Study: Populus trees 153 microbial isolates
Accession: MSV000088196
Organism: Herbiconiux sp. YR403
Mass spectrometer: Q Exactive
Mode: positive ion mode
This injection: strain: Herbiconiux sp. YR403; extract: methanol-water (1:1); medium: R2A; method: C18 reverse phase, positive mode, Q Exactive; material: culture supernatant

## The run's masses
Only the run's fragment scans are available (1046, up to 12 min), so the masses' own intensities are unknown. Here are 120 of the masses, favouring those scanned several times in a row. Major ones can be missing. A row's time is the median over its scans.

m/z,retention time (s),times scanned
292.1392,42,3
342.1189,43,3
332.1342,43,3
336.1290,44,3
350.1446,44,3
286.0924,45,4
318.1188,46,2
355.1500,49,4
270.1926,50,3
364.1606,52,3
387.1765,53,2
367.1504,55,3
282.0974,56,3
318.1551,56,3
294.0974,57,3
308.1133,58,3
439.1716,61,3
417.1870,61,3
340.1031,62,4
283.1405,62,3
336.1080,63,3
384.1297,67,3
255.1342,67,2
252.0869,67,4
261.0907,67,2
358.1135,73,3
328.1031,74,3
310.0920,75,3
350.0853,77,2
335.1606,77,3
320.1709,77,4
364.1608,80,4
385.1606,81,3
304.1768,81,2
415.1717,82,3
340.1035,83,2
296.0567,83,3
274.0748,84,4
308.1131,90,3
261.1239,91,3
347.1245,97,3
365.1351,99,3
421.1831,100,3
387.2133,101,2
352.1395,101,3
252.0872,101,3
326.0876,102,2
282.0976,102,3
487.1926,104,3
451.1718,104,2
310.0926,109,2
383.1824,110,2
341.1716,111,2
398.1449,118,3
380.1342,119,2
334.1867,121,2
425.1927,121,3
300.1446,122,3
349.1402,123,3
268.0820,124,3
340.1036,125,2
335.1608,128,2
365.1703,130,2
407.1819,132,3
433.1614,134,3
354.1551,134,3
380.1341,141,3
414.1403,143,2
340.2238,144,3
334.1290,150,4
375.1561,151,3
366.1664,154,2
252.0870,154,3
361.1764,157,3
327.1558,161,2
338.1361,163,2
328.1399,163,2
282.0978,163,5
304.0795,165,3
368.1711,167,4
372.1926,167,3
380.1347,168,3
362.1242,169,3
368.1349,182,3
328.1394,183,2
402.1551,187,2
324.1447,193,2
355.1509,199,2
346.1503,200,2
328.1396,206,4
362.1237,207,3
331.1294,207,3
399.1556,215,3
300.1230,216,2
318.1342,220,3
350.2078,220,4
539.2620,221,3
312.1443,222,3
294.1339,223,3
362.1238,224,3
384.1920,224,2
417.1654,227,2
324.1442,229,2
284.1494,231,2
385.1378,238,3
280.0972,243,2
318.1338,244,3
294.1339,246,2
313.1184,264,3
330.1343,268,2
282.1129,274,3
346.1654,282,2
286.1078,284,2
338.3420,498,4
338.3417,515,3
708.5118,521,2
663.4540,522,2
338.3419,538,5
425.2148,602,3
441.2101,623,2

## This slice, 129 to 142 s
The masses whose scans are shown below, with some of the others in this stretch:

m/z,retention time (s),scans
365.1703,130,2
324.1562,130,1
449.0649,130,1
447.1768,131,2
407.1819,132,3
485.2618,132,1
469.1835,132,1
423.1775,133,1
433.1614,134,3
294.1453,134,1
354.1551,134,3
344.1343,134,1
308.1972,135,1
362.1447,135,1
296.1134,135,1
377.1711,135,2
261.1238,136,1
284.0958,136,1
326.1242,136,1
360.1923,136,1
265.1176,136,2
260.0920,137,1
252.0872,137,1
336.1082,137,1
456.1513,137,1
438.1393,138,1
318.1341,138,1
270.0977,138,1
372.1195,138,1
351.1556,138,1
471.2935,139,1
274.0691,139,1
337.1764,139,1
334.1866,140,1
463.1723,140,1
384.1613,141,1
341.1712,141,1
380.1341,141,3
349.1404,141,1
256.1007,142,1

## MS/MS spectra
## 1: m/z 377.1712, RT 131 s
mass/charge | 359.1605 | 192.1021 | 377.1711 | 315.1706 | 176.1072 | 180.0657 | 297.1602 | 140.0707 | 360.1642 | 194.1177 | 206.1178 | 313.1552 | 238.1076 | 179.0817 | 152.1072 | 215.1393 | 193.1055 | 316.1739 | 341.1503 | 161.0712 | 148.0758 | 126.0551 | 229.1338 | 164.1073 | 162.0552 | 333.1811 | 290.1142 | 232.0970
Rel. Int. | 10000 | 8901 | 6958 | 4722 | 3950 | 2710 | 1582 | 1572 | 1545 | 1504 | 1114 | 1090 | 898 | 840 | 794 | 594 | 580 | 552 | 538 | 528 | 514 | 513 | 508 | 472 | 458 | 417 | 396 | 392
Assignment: Likely formula C19H24N2O6 ([M+H]+, ion C19H25N2O6+). Estimated probability 0.74.
Fragment ions:
  140.0707 = C7H10NO2+
  148.0758 = C9H10NO+
  152.1072 = C9H14NO+
  161.0712 = C9H9N2O+
  162.0552 = C9H8NO2+
  164.1073 = C10H14NO+
  176.1072 = C11H14NO+
  179.0817 = C9H11N2O2+
  180.0657 = C9H10NO3+
  192.1021 = C11H14NO2+
  194.1177 = C11H16NO2+
  206.1178 = C12H16NO2+
  215.1393 = C10H19N2O3+
  229.1338 = C14H17N2O+
  238.1076 = C12H16NO4+
  297.1602 = C18H21N2O2+ (CH4O4 lost)
  313.1552 = C18H21N2O3+ (CH2O2 + H2O lost)
  315.1706 = C18H23N2O3+ (CH2O3 lost)
  333.1811 = C18H25N2O4+ (CO2 lost)
  341.1503 = C19H21N2O4+ (2 H2O lost)
  359.1605 = C19H23N2O5+ (H2O lost)
  377.1711 = precursor
Ranked candidates for C19H24N2O6 [M+H]+:
  0.21 COc1cc2c(cc1OC)CN1C(=O)N(CCCCCC(=O)O)C(=O)C1C2
  0.79 none of these

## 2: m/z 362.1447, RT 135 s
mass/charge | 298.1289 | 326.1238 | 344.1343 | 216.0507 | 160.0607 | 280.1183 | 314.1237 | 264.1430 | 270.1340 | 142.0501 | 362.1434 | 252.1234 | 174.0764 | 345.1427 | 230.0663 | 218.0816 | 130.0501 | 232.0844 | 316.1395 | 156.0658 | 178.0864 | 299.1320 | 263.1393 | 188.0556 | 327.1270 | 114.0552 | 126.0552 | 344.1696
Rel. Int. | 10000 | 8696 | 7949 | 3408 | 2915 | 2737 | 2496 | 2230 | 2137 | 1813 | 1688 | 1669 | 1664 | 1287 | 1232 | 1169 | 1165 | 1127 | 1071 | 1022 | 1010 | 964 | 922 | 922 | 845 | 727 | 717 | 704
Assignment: Ion formula C15H24NO9+; adduct and structure open. Estimated probability 0.98.
Fragment ions:
  114.0552 = C5H8NO2+
  130.0501 = C5H8NO3+
  142.0501 = C6H8NO3+
  156.0658 = C7H10NO3+
  160.0607 = C6H10NO4+
  174.0764 = C7H12NO4+
  178.0864 = C10H12NO2+
  188.0556 = C7H10NO5+
  216.0507 = C8H10NO6+
  218.0816 = C12H12NO3+
  230.0663 = C9H12NO6+
  252.1234 = C13H18NO4+
  270.1340 = C13H20NO5+ (C2H4O4 lost)
  280.1183 = C14H18NO5+
  298.1289 = C14H20NO6+ (CH2O2 + H2O lost)
  314.1237 = C14H20NO7+ (CH4O2 lost)
  316.1395 = C14H22NO7+ (CH2O2 lost)
  326.1238 = C15H20NO7+ (2 H2O lost)
  344.1343 = C15H22NO8+ (H2O lost)
  345.1427 = C15H23NO8+•
  362.1434 = precursor

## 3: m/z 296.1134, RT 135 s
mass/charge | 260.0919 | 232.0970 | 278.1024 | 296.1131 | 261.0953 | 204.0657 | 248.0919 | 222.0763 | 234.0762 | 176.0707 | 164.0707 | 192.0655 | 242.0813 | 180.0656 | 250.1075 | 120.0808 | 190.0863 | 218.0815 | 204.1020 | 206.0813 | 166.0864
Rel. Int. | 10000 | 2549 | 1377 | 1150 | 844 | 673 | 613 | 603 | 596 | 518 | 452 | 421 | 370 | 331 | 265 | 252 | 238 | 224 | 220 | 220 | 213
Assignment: Likely formula C14H17NO6 ([M+H]+, ion C14H18NO6+). Estimated probability 0.95.
Fragment ions:
  164.0707 = C9H10NO2+
  176.0707 = C10H10NO2+
  192.0655 = C10H10NO3+
  204.0657 = C11H10NO3+ (C3H8O3 lost)
  222.0763 = C11H12NO4+ (C3H6O2 lost)
  232.0970 = C13H14NO3+ (CH2O2 + H2O lost)
  234.0762 = C12H12NO4+ (C2H6O2 lost)
  248.0919 = C13H14NO4+ (CH4O2 lost)
  260.0919 = C14H14NO4+ (2 H2O lost)
  278.1024 = C14H16NO5+ (H2O lost)
  296.1131 = precursor

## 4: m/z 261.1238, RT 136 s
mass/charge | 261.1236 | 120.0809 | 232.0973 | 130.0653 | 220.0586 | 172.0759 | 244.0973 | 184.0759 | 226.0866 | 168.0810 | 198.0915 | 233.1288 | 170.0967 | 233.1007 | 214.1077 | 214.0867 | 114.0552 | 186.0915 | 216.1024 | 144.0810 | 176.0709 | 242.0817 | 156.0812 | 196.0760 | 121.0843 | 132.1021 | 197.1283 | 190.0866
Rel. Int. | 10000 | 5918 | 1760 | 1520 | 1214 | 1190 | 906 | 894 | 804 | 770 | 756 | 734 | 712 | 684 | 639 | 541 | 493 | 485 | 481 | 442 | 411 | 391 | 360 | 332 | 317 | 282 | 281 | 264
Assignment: Ion formula C14H17N2O3+; adduct and structure open. Estimated probability 0.99. Class: Carboxylic acids and derivatives.
Fragment ions:
  114.0552 = C5H8NO2+
  120.0809 = C8H10N+
  130.0653 = C9H8N+
  144.0810 = C10H10N+
  156.0812 = C11H10N+
  168.0810 = C12H10N+ (C2H7NO3 lost)
  170.0967 = C12H12N+ (C2H5NO3 lost)
  172.0759 = C11H10NO+ (C3H7NO2 lost)
  176.0709 = C10H10NO2+ (C4H7NO lost)
  184.0759 = C12H10NO+ (C2H7NO2 lost)
  186.0915 = C12H12NO+ (C2H5NO2 lost)
  190.0866 = C11H12NO2+ (C3H5NO lost)
  196.0760 = C13H10NO+
  198.0915 = C13H12NO+ (CH5NO2 lost)
  214.0867 = C13H12NO2+ (CH5NO lost)
  216.1024 = C13H14NO2+ (CH3NO lost)
  226.0866 = C14H12NO2+ (H2O + NH3 lost)
  232.0973 = C13H14NO3+ (CH3N lost)
  233.1288 = C13H17N2O2+ (CO lost)
  244.0973 = C14H14NO3+ (NH3 lost)
  261.1236 = precursor

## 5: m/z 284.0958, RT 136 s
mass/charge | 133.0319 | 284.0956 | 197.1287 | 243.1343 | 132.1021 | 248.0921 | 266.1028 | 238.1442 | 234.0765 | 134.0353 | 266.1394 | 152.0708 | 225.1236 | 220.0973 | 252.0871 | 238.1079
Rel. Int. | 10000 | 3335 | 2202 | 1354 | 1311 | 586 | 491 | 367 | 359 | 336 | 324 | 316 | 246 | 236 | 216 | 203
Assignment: Candidate ion formulas, none certain: C13H18NO4S+ 0.09. By mass alone: 132.1021 C6H14NO2+.

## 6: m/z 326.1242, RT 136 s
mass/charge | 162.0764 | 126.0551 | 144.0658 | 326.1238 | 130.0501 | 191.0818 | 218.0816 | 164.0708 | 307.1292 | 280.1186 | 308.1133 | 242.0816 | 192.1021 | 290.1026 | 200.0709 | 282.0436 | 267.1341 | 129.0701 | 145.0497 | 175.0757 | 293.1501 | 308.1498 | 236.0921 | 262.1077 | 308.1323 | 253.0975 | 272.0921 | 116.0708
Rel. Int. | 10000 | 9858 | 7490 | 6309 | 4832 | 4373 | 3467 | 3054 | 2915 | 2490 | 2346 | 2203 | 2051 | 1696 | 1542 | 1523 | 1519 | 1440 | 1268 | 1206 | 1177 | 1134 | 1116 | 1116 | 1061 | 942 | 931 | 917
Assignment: Likely formula C15H19NO7 ([M+H]+, ion C15H20NO7+). Estimated probability 0.71.
Fragment ions:
  116.0708 = C5H10NO2+
  129.0701 = C10H9+
  130.0501 = C5H8NO3+
  144.0658 = C6H10NO3+
  145.0497 = C6H9O4+
  162.0764 = C6H12NO4+
  164.0708 = C9H10NO2+
  175.0757 = C11H11O2+
  192.1021 = C11H14NO2+
  200.0709 = C12H10NO2+
  218.0816 = C12H12NO3+
  236.0921 = C12H14NO4+ (C3H6O3 lost)
  242.0816 = C14H12NO3+
  262.1077 = C14H16NO4+ (CH2O2 + H2O lost)
  272.0921 = C15H14NO4+ (3 H2O lost)
  280.1186 = C14H18NO5+ (CH2O2 lost)
  290.1026 = C15H16NO5+ (2 H2O lost)
  308.1133 = C15H18NO6+ (H2O lost)
  326.1238 = precursor
Ranked candidates for C15H19NO7 [M+H]+:
  0.27 O=C(O)CCCC(NC(Cc1ccc(O)cc1)C(=O)O)C(=O)O
  0.73 none of these

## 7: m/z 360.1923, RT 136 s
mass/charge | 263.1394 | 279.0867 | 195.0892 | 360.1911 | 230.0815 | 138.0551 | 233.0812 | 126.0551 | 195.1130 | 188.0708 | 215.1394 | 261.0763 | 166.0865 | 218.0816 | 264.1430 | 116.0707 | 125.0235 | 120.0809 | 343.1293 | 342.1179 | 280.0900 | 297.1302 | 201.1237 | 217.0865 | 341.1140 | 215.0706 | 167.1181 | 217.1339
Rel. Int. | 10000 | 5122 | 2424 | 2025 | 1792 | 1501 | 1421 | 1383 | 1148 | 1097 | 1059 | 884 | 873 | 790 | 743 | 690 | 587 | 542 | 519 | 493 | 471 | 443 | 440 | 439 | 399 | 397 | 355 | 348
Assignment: Best ion formula, uncertain: C19H26N3O4+. Estimated probability 0.57.
Fragment ions:
  116.0707 = C5H10NO2+
  120.0809 = C8H10N+
  125.0235 = C6H5O3+
  138.0551 = C7H8NO2+
  166.0865 = C9H12NO2+
  188.0708 = C11H10NO2+
  195.0892 = C10H13NO3+•
  195.1130 = C10H15N2O2+
  201.1237 = C9H17N2O3+
  215.1394 = C10H19N2O3+
  217.0865 = C13H13O3+
  218.0816 = C12H12NO3+
  230.0815 = C13H12NO3+
  233.0812 = C13H13O4+
  263.1394 = C14H19N2O3+ (C5H7NO lost)
  360.1911 = precursor
Ranked candidates for C19H25N3O4 [M+H]+:
  0.38 Pro-Pro-Phe, O=C(O)C(Cc1ccccc1)NC(=O)C1CCCN1C(=O)C1CCCN1
  0.05 Phe-Pro-Pro, NC(Cc1ccccc1)C(=O)N1CCCC1C(=O)N1CCCC1C(=O)O
  0.57 none of these

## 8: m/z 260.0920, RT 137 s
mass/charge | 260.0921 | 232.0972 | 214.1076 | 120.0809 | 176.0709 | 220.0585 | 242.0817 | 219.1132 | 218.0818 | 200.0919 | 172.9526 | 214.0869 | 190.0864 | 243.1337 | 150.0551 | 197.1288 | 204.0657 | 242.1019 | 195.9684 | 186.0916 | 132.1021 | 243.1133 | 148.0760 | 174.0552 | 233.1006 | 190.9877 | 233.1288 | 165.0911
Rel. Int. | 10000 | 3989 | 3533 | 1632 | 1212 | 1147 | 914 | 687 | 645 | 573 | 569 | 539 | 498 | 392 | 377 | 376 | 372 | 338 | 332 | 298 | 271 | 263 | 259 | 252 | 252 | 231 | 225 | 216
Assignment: Comes out with scan 3, and together they fit one molecule, C14H17NO6, as [M+H]+ there and [M+H-2H2O]+ here. The ion is then C14H14NO4+.
Fragment ions:
  120.0809 = C8H10N+
  148.0760 = C9H10NO+
  150.0551 = C8H8NO2+
  174.0552 = C10H8NO2+ (C4H6O2 lost)
  176.0709 = C10H10NO2+ (C4H4O2 lost)
  186.0916 = C12H12NO+ (C2H2O3 lost)
  190.0864 = C11H12NO2+ (C3H2O2 lost)
  204.0657 = C11H10NO3+ (C3H4O lost)
  214.0869 = C13H12NO2+ (CH2O2 lost)
  218.0818 = C12H12NO3+ (C2H2O lost)
  232.0972 = C13H14NO3+ (CO lost)
  242.0817 = C14H12NO3+ (H2O lost)
  260.0921 = precursor

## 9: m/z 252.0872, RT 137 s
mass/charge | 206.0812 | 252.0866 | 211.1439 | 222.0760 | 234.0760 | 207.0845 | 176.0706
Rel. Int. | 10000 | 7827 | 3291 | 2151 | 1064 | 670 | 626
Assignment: Best ion formula, uncertain: C12H14NO5+. Estimated probability 0.77.
Fragment ions:
  176.0706 = C10H10NO2+ (C2H4O3 lost)
  206.0812 = C11H12NO3+ (CH2O2 lost)
  222.0760 = C11H12NO4+ (CH2O lost)
  234.0760 = C12H12NO4+ (H2O lost)
  252.0866 = precursor

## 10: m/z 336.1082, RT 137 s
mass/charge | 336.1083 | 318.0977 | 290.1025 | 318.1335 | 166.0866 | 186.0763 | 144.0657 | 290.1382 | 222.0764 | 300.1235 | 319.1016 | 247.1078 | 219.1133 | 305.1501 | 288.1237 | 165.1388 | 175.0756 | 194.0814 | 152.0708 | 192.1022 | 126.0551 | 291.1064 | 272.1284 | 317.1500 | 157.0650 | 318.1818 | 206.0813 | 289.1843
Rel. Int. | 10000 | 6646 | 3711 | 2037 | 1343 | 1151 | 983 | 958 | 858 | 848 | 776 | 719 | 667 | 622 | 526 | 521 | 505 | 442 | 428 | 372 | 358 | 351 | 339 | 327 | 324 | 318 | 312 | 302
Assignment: Ion formula C16H18NO7+; adduct and structure open. Estimated probability 0.93.
Fragment ions:
  144.0657 = C6H10NO3+
  152.0708 = C8H10NO2+
  157.0650 = C11H9O+
  166.0866 = C9H12NO2+
  175.0756 = C11H11O2+
  186.0763 = C8H12NO4+
  192.1022 = C11H14NO2+
  194.0814 = C10H12NO3+
  206.0813 = C11H12NO3+
  222.0764 = C11H12NO4+
  290.1025 = C15H16NO5+ (CH2O2 lost)
  318.0977 = C16H16NO6+ (H2O lost)
  336.1083 = precursor
Ranked candidates for C16H17NO7 [M+H]+:
  0.13 Salfredin A7, CC(C(=O)O)C1Cc2c(cc3c(c2O)CN(C(C)C(=O)O)C3=O)O1
  0.87 none of these

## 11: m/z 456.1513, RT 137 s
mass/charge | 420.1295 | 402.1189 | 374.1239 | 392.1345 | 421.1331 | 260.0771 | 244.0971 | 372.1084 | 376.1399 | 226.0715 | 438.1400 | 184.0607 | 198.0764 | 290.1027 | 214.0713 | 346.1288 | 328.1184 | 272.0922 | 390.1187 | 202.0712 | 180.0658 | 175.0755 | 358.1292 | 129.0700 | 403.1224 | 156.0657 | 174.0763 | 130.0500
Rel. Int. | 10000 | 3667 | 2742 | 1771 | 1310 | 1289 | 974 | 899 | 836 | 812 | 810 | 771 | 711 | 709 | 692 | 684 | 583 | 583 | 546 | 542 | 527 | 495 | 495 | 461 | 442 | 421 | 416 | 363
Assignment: Best ion formula, uncertain: C20H26NO11+. This ion alone may not settle the call. Estimated probability 0.55.
Fragment ions:
  129.0700 = C10H9+
  156.0657 = C7H10NO3+
  174.0763 = C7H12NO4+
  175.0755 = C11H11O2+
  180.0658 = C9H10NO3+
  184.0607 = C8H10NO4+
  198.0764 = C9H12NO4+
  202.0712 = C8H12NO5+
  214.0713 = C9H12NO5+
  226.0715 = C10H12NO5+
  244.0971 = C14H14NO3+
  260.0771 = C10H14NO7+
  272.0922 = C15H14NO4+
  290.1027 = C15H16NO5+
  328.1184 = C18H18NO5+
  346.1288 = C18H20NO6+
  358.1292 = C19H20NO6+
  372.1084 = C19H18NO7+
  374.1239 = C19H20NO7+
  376.1399 = C19H22NO7+ (CH4O4 lost)
  390.1187 = C19H20NO8+
  392.1345 = C19H22NO8+ (CH2O2 + H2O lost)
  402.1189 = C20H20NO8+ (3 H2O lost)
  420.1295 = C20H22NO9+ (2 H2O lost)
  438.1400 = C20H24NO10+ (H2O lost)

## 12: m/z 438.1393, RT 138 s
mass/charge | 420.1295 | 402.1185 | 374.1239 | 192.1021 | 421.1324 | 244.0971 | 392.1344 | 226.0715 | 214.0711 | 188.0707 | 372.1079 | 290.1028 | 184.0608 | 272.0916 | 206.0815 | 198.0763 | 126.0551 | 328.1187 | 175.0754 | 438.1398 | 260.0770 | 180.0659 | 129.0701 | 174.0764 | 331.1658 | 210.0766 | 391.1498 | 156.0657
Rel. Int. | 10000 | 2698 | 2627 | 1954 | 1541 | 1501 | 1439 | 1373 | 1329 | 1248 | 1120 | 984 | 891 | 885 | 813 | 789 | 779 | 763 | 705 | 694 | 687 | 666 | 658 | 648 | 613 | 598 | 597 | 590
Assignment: Ion formula C20H24NO10+; adduct and structure open. Estimated probability 0.97.
Fragment ions:
  129.0701 = C10H9+
  156.0657 = C7H10NO3+
  174.0764 = C7H12NO4+
  175.0754 = C11H11O2+
  180.0659 = C9H10NO3+
  184.0608 = C8H10NO4+
  188.0707 = C11H10NO2+
  192.1021 = C11H14NO2+
  198.0763 = C9H12NO4+
  206.0815 = C11H12NO3+
  210.0766 = C10H12NO4+
  214.0711 = C9H12NO5+
  226.0715 = C10H12NO5+
  244.0971 = C14H14NO3+
  260.0770 = C10H14NO7+
  272.0916 = C15H14NO4+
  290.1028 = C15H16NO5+
  328.1187 = C18H18NO5+
  372.1079 = C19H18NO7+
  374.1239 = C19H20NO7+ (CH2O2 + H2O lost)
  392.1344 = C19H22NO8+ (CH2O2 lost)
  402.1185 = C20H20NO8+ (2 H2O lost)
  420.1295 = C20H22NO9+ (H2O lost)
  438.1398 = precursor

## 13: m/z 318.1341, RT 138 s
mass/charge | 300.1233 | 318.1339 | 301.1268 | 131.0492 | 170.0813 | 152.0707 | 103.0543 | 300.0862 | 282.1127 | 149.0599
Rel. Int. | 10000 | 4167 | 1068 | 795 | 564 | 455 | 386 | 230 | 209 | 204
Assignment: Ion formula C17H20NO5+; adduct and structure open. Estimated probability 1.00.
Fragment ions:
  131.0492 = C9H7O+
  152.0707 = C8H10NO2+
  170.0813 = C8H12NO3+
  300.1233 = C17H18NO4+ (H2O lost)
  318.1339 = precursor

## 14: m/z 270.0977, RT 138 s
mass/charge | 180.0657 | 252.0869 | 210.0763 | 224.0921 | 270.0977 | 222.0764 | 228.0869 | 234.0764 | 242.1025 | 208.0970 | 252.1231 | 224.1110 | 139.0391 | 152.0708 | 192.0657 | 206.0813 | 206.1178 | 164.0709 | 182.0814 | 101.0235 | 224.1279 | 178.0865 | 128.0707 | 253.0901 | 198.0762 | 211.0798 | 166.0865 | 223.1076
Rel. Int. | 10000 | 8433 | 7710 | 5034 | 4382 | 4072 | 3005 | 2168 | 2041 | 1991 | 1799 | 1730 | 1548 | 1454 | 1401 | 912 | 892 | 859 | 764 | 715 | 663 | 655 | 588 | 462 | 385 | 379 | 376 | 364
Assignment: Ion formula C12H16NO6+; adduct and structure open. Estimated probability 0.96.
Fragment ions:
  101.0235 = C4H5O3+
  128.0707 = C6H10NO2+
  139.0391 = C7H7O3+
  152.0708 = C8H10NO2+
  164.0709 = C9H10NO2+
  178.0865 = C10H12NO2+ (C2H4O4 lost)
  180.0657 = C9H10NO3+ (C3H6O3 lost)
  182.0814 = C9H12NO3+ (C3H4O3 lost)
  192.0657 = C10H10NO3+ (C2H6O3 lost)
  206.0813 = C11H12NO3+ (CH2O2 + H2O lost)
  208.0970 = C11H14NO3+ (CH2O3 lost)
  210.0763 = C10H12NO4+ (C2H4O2 lost)
  222.0764 = C11H12NO4+ (CH4O2 lost)
  224.0921 = C11H14NO4+ (CH2O2 lost)
  228.0869 = C10H14NO5+ (C2H2O lost)
  234.0764 = C12H12NO4+ (2 H2O lost)
  242.1025 = C11H16NO5+ (CO lost)
  252.0869 = C12H14NO5+ (H2O lost)
  270.0977 = precursor

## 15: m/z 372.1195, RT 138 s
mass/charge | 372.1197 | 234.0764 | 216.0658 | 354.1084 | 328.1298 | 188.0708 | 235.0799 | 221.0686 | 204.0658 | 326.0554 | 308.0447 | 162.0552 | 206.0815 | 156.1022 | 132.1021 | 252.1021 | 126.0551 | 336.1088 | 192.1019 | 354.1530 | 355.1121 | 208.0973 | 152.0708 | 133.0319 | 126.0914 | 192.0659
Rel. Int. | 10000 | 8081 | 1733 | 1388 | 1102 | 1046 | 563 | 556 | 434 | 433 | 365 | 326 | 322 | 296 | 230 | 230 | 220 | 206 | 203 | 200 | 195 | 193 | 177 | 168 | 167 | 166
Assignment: Best ion formula, uncertain: C18H18N3O6+. Estimated probability 0.61.
Fragment ions:
  162.0552 = C9H8NO2+
  188.0708 = C11H10NO2+
  204.0658 = C11H10NO3+
  216.0658 = C12H10NO3+
  234.0764 = C12H12NO4+
  328.1298 = C17H18N3O4+ (CO2 lost)
  354.1084 = C18H16N3O5+ (H2O lost)
  372.1197 = precursor

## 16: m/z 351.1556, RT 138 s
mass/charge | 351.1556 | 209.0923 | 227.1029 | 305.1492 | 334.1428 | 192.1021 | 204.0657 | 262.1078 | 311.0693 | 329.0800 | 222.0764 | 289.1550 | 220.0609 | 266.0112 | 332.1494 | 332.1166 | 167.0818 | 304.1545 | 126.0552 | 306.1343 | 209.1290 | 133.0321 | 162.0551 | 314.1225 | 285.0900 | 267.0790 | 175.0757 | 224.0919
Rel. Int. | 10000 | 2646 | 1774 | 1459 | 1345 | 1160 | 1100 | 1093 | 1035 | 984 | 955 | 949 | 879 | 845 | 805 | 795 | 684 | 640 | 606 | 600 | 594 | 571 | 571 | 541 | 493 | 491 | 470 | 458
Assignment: Best ion formula, uncertain: C17H23N2O6+. Estimated probability 0.82.
Fragment ions:
  162.0551 = C9H8NO2+
  167.0818 = C8H11N2O2+
  175.0757 = C11H11O2+
  192.1021 = C11H14NO2+
  204.0657 = C11H10NO3+
  209.0923 = C10H13N2O3+
  209.1290 = C11H17N2O2+
  220.0609 = C11H10NO4+
  222.0764 = C11H12NO4+
  224.0919 = C11H14NO4+
  227.1029 = C10H15N2O4+
  262.1078 = C14H16NO4+ (C3H7NO2 lost)
  289.1550 = C16H21N2O3+ (CH2O3 lost)
  305.1492 = C16H21N2O4+ (CH2O2 lost)
  306.1343 = C16H20NO5+ (CH3NO lost)
  351.1556 = precursor

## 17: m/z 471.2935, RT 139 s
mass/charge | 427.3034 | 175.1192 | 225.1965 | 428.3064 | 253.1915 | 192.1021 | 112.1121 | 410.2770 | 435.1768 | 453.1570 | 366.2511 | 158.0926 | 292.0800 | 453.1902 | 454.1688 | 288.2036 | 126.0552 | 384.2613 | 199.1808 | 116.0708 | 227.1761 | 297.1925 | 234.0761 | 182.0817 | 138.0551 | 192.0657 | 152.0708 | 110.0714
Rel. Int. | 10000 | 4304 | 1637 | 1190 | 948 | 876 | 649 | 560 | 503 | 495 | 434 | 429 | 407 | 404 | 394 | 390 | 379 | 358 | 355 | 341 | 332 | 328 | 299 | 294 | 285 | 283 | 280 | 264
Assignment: Losses from the precursor: CO2 to 427.3034. By mass alone: 112.1121 C7H14N+.

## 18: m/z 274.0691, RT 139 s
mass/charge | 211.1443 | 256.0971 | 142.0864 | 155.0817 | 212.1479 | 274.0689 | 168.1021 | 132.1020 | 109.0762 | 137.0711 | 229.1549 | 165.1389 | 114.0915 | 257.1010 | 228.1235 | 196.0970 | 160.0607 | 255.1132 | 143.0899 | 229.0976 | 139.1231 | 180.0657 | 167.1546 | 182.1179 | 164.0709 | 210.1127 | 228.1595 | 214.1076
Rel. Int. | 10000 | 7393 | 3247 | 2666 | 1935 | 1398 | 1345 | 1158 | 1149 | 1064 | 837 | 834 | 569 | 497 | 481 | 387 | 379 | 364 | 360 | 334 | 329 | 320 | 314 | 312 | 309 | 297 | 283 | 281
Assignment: Best ion formula, uncertain: C12H13NNaO5+. This ion alone may not settle the call. Much of the strong signal is not assigned to this ion.

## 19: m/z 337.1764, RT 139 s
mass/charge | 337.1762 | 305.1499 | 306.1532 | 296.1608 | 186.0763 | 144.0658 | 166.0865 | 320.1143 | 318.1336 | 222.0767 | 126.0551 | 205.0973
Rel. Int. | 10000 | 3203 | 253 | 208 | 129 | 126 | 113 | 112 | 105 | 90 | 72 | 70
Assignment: Likely formula C17H24N2O5 ([M+H]+, ion C17H25N2O5+). Estimated probability 0.82. Class: Carboxylic acids and derivatives. A better scan would help confirm this.
Fragment ions:
  186.0763 = C8H12NO4+
  305.1499 = C16H21N2O4+ (CH4O lost)
  337.1762 = precursor

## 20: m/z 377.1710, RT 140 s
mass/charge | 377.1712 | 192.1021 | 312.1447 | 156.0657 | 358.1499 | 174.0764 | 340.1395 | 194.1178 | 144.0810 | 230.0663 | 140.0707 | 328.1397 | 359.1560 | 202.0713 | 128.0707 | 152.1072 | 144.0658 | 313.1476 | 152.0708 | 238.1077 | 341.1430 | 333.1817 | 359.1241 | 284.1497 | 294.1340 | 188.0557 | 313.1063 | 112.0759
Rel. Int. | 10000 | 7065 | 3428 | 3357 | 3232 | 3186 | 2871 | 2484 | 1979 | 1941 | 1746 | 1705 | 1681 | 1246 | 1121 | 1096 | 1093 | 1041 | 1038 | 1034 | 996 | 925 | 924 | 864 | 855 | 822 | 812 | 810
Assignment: Likely formula C19H24N2O6 ([M+H]+, ion C19H25N2O6+). Estimated probability 0.77.
Fragment ions:
  112.0759 = C6H10NO+
  128.0707 = C6H10NO2+
  140.0707 = C7H10NO2+
  144.0658 = C6H10NO3+
  144.0810 = C10H10N+
  152.0708 = C8H10NO2+
  152.1072 = C9H14NO+
  156.0657 = C7H10NO3+
  174.0764 = C7H12NO4+
  188.0557 = C7H10NO5+
  192.1021 = C11H14NO2+
  194.1178 = C11H16NO2+
  202.0713 = C8H12NO5+
  230.0663 = C9H12NO6+
  238.1077 = C12H16NO4+
  284.1497 = C14H22NO5+ (C5H3NO lost)
  294.1340 = C15H20NO5+ (C4H5NO lost)
  312.1447 = C15H22NO6+ (C4H3N lost)
  313.1063 = C18H17O5+
  333.1817 = C18H25N2O4+ (CO2 lost)
  377.1712 = precursor
Ranked candidates for C19H24N2O6 [M+H]+:
  0.20 COc1cc2c(cc1OC)CN1C(=O)N(CCCCCC(=O)O)C(=O)C1C2
  0.03 O=C(CCNCC(=O)C(O)C(O)C(O)CO)Nc1ccc2ccccc2c1 (in silico)
  0.77 none of these

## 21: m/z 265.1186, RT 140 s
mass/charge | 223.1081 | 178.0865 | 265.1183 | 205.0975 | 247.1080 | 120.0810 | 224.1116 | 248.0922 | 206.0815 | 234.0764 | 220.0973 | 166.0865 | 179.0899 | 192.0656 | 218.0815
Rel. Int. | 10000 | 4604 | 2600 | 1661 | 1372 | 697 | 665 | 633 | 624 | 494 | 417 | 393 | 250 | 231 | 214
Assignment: Best ion formula, uncertain: C13H17N2O4+. This ion alone may not settle the call. Estimated probability 0.84.
Fragment ions:
  120.0810 = C8H10N+
  178.0865 = C10H12NO2+ (C3H5NO2 lost)
  205.0975 = C11H13N2O2+ (C2H4O2 lost)
  206.0815 = C11H12NO3+ (C2H5NO lost)
  220.0973 = C12H14NO3+ (CH3NO lost)
  223.1081 = C11H15N2O3+ (C2H2O lost)
  234.0764 = C12H12NO4+ (CH5N lost)
  247.1080 = C13H15N2O3+ (H2O lost)
  248.0922 = C13H14NO4+ (NH3 lost)
  265.1183 = precursor

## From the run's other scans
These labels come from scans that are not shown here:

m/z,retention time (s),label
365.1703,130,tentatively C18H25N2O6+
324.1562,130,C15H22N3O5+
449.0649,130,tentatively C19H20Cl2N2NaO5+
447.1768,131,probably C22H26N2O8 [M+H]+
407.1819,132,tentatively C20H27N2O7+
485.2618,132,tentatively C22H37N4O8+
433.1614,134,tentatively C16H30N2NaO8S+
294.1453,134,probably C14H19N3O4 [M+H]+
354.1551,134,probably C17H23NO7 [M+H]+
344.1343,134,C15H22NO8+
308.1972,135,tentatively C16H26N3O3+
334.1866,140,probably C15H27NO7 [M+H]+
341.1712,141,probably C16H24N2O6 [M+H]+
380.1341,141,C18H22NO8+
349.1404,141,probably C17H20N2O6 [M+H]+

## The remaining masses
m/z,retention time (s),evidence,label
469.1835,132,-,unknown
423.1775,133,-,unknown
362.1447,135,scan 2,C15H24NO9+
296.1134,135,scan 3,probably C14H17NO6 [M+H]+
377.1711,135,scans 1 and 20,probably C19H24N2O6 [M+H]+
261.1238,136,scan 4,C14H17N2O3+
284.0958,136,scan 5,unknown
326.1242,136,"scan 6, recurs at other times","probably C15H19NO7 [M+H]+ (perhaps background, or a peak's tail)"
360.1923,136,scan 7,tentatively C19H26N3O4+
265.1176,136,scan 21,tentatively C13H17N2O4+
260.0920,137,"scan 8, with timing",probably [M+H-2H2O]+ of the molecule that gives 296.1134 (C14H17NO6)
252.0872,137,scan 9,tentatively C12H14NO5+
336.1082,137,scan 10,C16H18NO7+
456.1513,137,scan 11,tentatively C20H26NO11+
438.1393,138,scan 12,C20H24NO10+
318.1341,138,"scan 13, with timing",probably [M+H-2H2O]+ of the molecule that gives 354.1551 (C17H23NO7)
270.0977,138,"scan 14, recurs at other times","C12H16NO6+ (perhaps background, or a peak's tail)"
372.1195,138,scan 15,tentatively C18H18N3O6+
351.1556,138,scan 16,tentatively C17H23N2O6+
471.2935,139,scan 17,unknown
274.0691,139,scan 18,tentatively C12H13NNaO5+ (the spectrum may be mixed)
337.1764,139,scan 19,probably C17H24N2O5 [M+H]+
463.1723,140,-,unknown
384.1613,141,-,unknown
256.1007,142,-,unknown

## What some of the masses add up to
- At 134 s, 2 masses probably come from one molecule, C17H23NO7: 354.1551 [M+H]+ and 318.1341 [M+H-2H2O]+.
- At 135 s, 2 masses probably come from one molecule, C14H17NO6: 296.1134 [M+H]+ and 260.0920 [M+H-2H2O]+.